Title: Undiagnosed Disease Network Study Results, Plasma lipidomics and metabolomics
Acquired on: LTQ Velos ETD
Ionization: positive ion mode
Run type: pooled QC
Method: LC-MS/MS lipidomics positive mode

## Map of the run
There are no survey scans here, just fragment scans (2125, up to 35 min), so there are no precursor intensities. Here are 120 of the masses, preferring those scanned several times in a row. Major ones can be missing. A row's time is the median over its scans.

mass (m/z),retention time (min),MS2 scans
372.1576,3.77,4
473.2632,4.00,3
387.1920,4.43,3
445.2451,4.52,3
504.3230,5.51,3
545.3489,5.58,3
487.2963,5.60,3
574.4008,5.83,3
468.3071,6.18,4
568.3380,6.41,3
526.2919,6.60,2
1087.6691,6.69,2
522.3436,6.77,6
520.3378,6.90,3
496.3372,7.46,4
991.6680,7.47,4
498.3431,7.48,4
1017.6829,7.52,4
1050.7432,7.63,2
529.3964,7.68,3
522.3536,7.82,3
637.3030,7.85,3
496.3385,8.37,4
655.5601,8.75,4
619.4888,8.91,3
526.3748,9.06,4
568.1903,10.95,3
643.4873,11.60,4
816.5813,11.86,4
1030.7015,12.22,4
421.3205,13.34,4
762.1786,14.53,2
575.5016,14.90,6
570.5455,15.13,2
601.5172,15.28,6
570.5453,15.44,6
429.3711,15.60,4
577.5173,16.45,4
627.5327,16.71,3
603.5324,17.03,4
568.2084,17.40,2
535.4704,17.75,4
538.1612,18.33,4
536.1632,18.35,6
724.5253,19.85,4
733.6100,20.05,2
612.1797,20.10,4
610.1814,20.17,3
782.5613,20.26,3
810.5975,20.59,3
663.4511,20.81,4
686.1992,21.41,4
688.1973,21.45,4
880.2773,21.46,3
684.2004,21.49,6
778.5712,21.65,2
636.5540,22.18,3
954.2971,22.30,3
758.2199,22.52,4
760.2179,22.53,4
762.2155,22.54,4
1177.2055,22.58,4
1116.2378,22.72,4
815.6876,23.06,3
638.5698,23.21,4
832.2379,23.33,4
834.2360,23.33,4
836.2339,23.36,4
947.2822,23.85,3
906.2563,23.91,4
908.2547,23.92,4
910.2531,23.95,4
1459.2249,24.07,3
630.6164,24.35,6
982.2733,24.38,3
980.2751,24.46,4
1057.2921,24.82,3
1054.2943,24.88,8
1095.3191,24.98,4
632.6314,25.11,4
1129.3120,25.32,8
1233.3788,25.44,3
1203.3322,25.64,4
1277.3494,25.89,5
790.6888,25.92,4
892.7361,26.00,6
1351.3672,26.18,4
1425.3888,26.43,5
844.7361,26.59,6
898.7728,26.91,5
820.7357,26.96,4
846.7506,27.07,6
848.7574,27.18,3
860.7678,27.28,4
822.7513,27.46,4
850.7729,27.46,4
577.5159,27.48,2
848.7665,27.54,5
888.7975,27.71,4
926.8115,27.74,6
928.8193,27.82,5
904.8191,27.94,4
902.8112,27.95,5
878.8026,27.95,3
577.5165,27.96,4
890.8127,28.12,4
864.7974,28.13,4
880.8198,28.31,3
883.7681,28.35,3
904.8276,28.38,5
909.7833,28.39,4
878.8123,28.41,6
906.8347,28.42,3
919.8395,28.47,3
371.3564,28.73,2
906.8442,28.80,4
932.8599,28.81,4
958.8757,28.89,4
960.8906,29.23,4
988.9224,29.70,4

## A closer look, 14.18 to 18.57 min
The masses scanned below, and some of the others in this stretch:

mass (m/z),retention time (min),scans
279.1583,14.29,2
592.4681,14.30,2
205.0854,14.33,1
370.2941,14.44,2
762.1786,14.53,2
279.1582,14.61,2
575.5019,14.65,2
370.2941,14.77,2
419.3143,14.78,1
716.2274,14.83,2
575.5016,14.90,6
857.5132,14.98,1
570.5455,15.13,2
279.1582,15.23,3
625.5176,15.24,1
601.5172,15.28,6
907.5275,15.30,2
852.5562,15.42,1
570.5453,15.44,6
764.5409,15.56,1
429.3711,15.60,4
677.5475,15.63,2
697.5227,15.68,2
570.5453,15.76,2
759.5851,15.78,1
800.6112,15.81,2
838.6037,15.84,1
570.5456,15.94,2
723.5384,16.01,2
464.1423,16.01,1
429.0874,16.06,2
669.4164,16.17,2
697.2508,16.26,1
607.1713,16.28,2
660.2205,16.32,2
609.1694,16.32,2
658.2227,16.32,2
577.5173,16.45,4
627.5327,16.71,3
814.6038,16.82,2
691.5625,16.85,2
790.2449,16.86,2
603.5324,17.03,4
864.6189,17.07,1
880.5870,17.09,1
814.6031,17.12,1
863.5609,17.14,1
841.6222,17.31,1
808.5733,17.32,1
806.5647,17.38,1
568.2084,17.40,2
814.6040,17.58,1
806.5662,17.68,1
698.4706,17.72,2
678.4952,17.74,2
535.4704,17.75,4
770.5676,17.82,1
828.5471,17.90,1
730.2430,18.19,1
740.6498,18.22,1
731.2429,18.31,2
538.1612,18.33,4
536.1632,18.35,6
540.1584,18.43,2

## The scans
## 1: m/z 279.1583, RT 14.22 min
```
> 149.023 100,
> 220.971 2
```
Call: Ion C16H23O4+, likely [M+H]+ of C16H22O4; structure open.
Chance of each structure for C16H22O4 [M+H]+: Diisobutyl phthalate, CC(C)COC(=O)c1ccccc1C(=O)OCC(C)C (0.29); Octyl hydrogen phthalate, CCCCCCCCOC(=O)c1ccccc1C(=O)O (0.06); Dibutyl phthalate, CCCCOC(=O)c1ccccc1C(=O)OCCCC (0.06); not listed (0.59)
Peak assignments: 149.023 C8H5O3+ loss of C8H18O

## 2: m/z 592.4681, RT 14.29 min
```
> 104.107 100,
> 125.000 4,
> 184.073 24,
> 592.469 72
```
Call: [M+H]+ of LPC O-24:1, C32H66NO6P.
Peak assignments: 104.107 C5H14NO+; 125.000 C2H6O4P+; 184.073 C5H15NO4P+; 592.469 precursor

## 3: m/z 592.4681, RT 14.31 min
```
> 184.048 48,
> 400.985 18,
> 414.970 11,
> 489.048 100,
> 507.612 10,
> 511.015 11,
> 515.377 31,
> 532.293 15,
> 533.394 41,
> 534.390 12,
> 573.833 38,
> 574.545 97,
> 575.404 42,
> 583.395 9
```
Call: Composition C32H67NO6P+; not identified further. This scan alone may not settle the call. Some main peaks are unassigned, so the spectrum may be mixed.

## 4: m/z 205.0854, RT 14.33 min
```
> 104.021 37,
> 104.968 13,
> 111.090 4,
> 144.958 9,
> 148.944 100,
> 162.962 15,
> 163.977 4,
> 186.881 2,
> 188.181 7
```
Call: Composition C12H13O3+; not identified further. This scan alone may not settle the call. Some main peaks are unassigned, so the spectrum may be mixed.

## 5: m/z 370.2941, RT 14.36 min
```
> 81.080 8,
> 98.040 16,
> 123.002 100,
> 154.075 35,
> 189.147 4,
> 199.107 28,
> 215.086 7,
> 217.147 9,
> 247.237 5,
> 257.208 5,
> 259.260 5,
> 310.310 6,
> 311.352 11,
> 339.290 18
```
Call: Tentative composition C21H40NO4+. This scan alone may not settle the call. Some main peaks are unassigned, so the spectrum may be mixed.

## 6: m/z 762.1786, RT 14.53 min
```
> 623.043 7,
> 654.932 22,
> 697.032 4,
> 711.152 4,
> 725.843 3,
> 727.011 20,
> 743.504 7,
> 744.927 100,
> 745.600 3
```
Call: Likely siloxane background ion. This scan alone may not settle the call.

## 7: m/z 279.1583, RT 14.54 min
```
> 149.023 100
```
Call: Ion C16H23O4+, likely [M+H]+ of C16H22O4; structure open. Likely class: Benzene and substituted derivatives.
Peak assignments: 149.023 C8H5O3+ loss of C8H18O

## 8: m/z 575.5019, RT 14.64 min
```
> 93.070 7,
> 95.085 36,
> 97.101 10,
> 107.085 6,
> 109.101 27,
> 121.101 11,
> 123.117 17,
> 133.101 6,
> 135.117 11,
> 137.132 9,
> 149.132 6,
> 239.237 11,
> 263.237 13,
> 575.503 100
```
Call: Ion C37H67O4+, likely [M+H-H2O]+ of C37H68O5; structure open. Likely class: Glycerolipids.
Peak assignments: 93.070 C7H9+; 95.085 C7H11+; 97.101 C7H13+; 107.085 C8H11+; 109.101 C8H13+; 121.101 C9H13+; 123.117 C9H15+; 133.101 C10H13+; 135.117 C10H15+; 137.132 C10H17+; 149.132 C11H17+; 239.237 C16H31O+; 263.237 C18H31O+; 575.503 precursor

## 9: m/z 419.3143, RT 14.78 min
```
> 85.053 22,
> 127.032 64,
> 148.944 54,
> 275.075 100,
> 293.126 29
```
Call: Composition C26H43O4+; not identified further. This scan alone may not settle the call. Some main peaks are unassigned, so the spectrum may be mixed.

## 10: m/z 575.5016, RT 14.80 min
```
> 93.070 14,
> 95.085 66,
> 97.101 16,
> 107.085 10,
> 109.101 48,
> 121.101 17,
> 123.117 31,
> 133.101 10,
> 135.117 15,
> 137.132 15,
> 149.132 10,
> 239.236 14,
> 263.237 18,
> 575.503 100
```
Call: Ion C37H67O4+, likely [M+H-H2O]+ of C37H68O5; structure open.
Peak assignments: 93.070 C7H9+; 95.085 C7H11+; 97.101 C7H13+; 107.085 C8H11+; 109.101 C8H13+; 121.101 C9H13+; 123.117 C9H15+; 133.101 C10H13+; 135.117 C10H15+; 137.132 C10H17+; 149.132 C11H17+; 239.236 C16H31O+; 263.237 C18H31O+; 575.503 precursor

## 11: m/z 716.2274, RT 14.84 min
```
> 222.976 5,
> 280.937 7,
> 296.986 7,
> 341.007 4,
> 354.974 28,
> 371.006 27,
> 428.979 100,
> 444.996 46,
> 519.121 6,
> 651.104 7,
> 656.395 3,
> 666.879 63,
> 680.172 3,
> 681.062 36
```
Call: Likely siloxane background ion. This scan alone may not settle the call.

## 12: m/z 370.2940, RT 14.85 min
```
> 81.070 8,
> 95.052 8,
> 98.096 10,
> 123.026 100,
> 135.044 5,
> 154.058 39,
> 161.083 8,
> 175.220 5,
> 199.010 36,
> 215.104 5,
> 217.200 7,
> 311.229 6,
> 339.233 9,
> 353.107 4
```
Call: Tentative composition C21H40NO4+.

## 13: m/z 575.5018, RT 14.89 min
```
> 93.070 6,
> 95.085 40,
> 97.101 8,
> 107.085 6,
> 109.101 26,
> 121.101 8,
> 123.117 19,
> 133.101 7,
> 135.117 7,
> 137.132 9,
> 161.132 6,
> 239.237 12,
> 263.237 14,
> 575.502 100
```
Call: Ion C37H67O4+, likely [M+H-H2O]+ of C37H68O5; structure open. Likely class: Glycerolipids.
Peak assignments: 93.070 C7H9+; 95.085 C7H11+; 97.101 C7H13+; 107.085 C8H11+; 109.101 C8H13+; 121.101 C9H13+; 123.117 C9H15+; 133.101 C10H13+; 135.117 C10H15+; 137.132 C10H17+; 161.132 C12H17+; 239.237 C16H31O+; 263.237 C18H31O+; 575.502 precursor

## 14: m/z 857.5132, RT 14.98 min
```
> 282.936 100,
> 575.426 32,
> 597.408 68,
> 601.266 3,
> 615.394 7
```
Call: Tentative composition C43H79NaO13P+. This scan alone may not settle the call. Some main peaks are unassigned, so the spectrum may be mixed.

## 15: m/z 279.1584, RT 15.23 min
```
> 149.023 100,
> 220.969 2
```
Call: Ion C16H23O4+, likely [M+H]+ of C16H22O4; structure open.
Chance of each structure for C16H22O4 [M+H]+: Dibutyl phthalate, CCCCOC(=O)c1ccccc1C(=O)OCCCC (0.29); Diisobutyl phthalate, CC(C)COC(=O)c1ccccc1C(=O)OCC(C)C (0.07); Octyl hydrogen phthalate, CCCCCCCCOC(=O)c1ccccc1C(=O)O (0.07); not listed (0.57)
Peak assignments: 149.023 C8H5O3+ loss of C8H18O

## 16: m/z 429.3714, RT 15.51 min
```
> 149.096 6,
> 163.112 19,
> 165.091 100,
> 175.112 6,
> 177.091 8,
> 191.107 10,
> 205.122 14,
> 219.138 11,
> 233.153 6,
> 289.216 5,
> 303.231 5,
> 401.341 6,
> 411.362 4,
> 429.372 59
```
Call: Composition C29H49O2+; not identified further.
Peak assignments: 149.096 C10H13O+; 163.112 C11H15O+; 165.091 C10H13O2+; 175.112 C12H15O+; 177.091 C11H13O2+; 191.107 C12H15O2+; 205.122 C13H17O2+; 219.138 C14H19O2+; 233.153 C15H21O2+ loss of C14H28; 289.216 C19H29O2+ loss of C10H20; 303.231 C20H31O2+ loss of C9H18; 401.341 C27H45O2+ loss of C2H4; 411.362 C29H47O+ loss of H2O; 429.372 precursor

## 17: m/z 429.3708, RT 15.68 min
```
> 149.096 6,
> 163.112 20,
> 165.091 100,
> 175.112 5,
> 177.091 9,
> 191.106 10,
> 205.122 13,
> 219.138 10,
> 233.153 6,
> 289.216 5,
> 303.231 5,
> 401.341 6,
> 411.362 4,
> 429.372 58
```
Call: Composition C29H49O2+; not identified further.
Peak assignments: 149.096 C10H13O+; 163.112 C11H15O+; 165.091 C10H13O2+; 175.112 C12H15O+; 177.091 C11H13O2+; 191.106 C12H15O2+; 205.122 C13H17O2+; 219.138 C14H19O2+; 233.153 C15H21O2+ loss of C14H28; 289.216 C19H29O2+ loss of C10H20; 303.231 C20H31O2+ loss of C9H18; 401.341 C27H45O2+ loss of C2H4; 429.372 precursor

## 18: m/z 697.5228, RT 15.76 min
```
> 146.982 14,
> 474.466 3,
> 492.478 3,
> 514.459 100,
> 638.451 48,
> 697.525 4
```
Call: [M+Na]+ of SM 32:1;O2, C37H75N2O6P.
Peak assignments: 146.982 C2H5NaO4P+; 638.451 C34H66NNaO6P+ loss of C3H9N; 697.525 precursor

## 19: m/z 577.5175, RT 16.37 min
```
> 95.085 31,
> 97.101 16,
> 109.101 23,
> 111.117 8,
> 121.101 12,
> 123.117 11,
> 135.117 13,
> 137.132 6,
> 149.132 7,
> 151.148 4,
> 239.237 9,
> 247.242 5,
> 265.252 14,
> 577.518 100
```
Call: Composition C37H69O4+; not identified further. Likely class: Glycerolipids.
Peak assignments: 95.085 C7H11+; 97.101 C7H13+; 109.101 C8H13+; 111.117 C8H15+; 121.101 C9H13+; 123.117 C9H15+; 135.117 C10H15+; 137.132 C10H17+; 149.132 C11H17+; 151.148 C11H19+; 239.237 C16H31O+; 247.242 C18H31+; 265.252 C18H33O+; 577.518 precursor

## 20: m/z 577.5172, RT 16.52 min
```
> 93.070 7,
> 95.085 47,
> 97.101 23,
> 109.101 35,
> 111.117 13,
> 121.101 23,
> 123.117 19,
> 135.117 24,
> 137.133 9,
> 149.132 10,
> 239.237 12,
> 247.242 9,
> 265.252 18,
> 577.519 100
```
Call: Composition C37H69O4+; not identified further. Likely class: Glycerolipids.
Peak assignments: 93.070 C7H9+; 95.085 C7H11+; 97.101 C7H13+; 109.101 C8H13+; 111.117 C8H15+; 121.101 C9H13+; 123.117 C9H15+; 135.117 C10H15+; 137.133 C10H17+; 149.132 C11H17+; 239.237 C16H31O+; 247.242 C18H31+; 265.252 C18H33O+; 577.519 precursor

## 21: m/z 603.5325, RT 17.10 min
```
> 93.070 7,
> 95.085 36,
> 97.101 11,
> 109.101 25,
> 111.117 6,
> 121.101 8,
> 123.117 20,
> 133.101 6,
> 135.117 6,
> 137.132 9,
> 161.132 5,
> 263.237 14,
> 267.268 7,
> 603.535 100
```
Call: Ion C39H71O4+, likely [M+H-H2O]+ of C39H72O5; structure open. Likely class: Glycerolipids.
Peak assignments: 93.070 C7H9+; 95.085 C7H11+; 97.101 C7H13+; 109.101 C8H13+; 111.117 C8H15+; 121.101 C9H13+; 123.117 C9H15+; 133.101 C10H13+; 135.117 C10H15+; 137.132 C10H17+; 161.132 C12H17+; 263.237 C18H31O+; 267.268 C18H35O+; 603.535 precursor

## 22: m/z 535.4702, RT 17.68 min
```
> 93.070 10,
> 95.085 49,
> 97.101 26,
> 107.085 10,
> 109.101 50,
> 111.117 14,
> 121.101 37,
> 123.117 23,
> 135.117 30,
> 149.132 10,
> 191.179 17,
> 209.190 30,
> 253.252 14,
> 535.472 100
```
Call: Tentative composition C34H63O4+.
Peak assignments: 93.070 C7H9+; 95.085 C7H11+; 97.101 C7H13+; 107.085 C8H11+; 109.101 C8H13+; 111.117 C8H15+; 121.101 C9H13+; 123.117 C9H15+; 135.117 C10H15+; 149.132 C11H17+; 191.179 C14H23+; 209.190 C14H25O+; 253.252 C17H33O+; 535.472 precursor

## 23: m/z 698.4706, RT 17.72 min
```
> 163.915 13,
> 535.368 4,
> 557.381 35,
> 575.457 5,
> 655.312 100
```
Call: Composition C36H70NNaO8P+; not identified further. This scan alone may not settle the call. Some main peaks are unassigned, so the spectrum may be mixed.

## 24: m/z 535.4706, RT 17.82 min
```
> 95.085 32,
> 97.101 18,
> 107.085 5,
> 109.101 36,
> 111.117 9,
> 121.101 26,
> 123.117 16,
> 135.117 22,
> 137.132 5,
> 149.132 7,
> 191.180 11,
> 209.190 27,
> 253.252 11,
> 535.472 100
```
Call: Tentative composition C34H63O4+.
Peak assignments: 95.085 C7H11+; 97.101 C7H13+; 107.085 C8H11+; 109.101 C8H13+; 111.117 C8H15+; 121.101 C9H13+; 123.117 C9H15+; 135.117 C10H15+; 137.132 C10H17+; 149.132 C11H17+; 191.180 C14H23+; 209.190 C14H25O+; 253.252 C17H33O+; 535.472 precursor

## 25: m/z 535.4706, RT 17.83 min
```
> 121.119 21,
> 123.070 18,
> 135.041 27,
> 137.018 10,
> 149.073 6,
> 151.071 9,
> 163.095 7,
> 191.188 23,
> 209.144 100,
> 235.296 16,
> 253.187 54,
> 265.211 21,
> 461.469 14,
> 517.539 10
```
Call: Composition C34H63O4+; not identified further. This scan alone may not settle the call. Some main peaks are unassigned, so the spectrum may be mixed.

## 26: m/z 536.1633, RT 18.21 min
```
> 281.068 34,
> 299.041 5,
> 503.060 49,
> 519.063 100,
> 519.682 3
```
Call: Likely siloxane background ion. This scan alone may not settle the call.

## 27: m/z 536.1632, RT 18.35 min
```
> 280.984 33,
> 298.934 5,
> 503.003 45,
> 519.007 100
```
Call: Likely siloxane background ion. This scan alone may not settle the call.

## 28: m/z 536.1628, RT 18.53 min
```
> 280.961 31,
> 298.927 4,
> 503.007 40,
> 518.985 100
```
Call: Likely siloxane background ion. This scan alone may not settle the call.

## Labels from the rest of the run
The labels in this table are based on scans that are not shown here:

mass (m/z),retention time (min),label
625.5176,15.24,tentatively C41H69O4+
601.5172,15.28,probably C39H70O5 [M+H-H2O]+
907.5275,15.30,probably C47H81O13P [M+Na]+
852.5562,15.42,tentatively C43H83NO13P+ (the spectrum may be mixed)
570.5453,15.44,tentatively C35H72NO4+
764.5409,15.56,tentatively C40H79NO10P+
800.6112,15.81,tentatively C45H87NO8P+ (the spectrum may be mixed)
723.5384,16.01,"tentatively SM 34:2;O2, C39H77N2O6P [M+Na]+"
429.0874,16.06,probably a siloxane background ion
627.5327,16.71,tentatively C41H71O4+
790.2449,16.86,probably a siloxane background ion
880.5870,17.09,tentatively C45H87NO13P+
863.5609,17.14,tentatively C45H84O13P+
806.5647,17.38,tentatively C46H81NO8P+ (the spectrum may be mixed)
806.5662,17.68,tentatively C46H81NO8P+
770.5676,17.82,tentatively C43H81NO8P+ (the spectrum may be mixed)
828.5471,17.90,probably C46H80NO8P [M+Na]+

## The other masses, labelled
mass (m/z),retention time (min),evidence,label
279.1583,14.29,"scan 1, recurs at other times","probably C16H22O4 [M+H]+ (perhaps background, or a peak's tail)"
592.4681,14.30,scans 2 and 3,"LPC O-24:1, C32H66NO6P [M+H]+"
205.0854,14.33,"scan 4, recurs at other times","probably C12H13O3+ (the spectrum may be mixed) (perhaps background, or a peak's tail)"
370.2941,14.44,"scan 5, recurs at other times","tentatively C21H40NO4+ (the spectrum may be mixed) (perhaps background, or a peak's tail)"
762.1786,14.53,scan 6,probably a siloxane background ion
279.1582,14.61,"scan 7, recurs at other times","probably C16H22O4 [M+H]+ (perhaps background, or a peak's tail)"
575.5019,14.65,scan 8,probably C37H68O5 [M+H-H2O]+
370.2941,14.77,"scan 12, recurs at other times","tentatively C21H40NO4+ (perhaps background, or a peak's tail)"
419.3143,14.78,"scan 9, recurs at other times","probably C26H43O4+ (the spectrum may be mixed) (perhaps background, or a peak's tail)"
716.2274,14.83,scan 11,probably a siloxane background ion
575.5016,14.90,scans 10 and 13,probably C37H68O5 [M+H-H2O]+
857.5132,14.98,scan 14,tentatively C43H79NaO13P+ (the spectrum may be mixed)
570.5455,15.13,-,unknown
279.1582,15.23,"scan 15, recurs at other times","probably C16H22O4 [M+H]+ (perhaps background, or a peak's tail)"
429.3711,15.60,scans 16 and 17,C29H49O2+
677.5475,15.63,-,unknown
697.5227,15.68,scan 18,"SM 32:1;O2, C37H75N2O6P [M+Na]+"
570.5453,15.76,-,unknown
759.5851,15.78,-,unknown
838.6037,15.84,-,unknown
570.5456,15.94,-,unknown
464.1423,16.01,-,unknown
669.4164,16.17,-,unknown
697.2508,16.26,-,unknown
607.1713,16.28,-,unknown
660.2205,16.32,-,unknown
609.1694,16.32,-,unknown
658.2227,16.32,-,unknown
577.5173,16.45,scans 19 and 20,C37H69O4+
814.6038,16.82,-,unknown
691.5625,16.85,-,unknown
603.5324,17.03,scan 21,probably C39H72O5 [M+H-H2O]+
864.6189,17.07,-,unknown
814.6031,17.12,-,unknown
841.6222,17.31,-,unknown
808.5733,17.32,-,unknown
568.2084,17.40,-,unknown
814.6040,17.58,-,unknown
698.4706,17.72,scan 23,probably C36H70NNaO8P+ (the spectrum may be mixed)
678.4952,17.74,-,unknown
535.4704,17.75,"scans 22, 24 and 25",tentatively C34H63O4+
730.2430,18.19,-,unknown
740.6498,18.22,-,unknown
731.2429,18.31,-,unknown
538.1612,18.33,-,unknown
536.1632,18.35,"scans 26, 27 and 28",probably a siloxane background ion
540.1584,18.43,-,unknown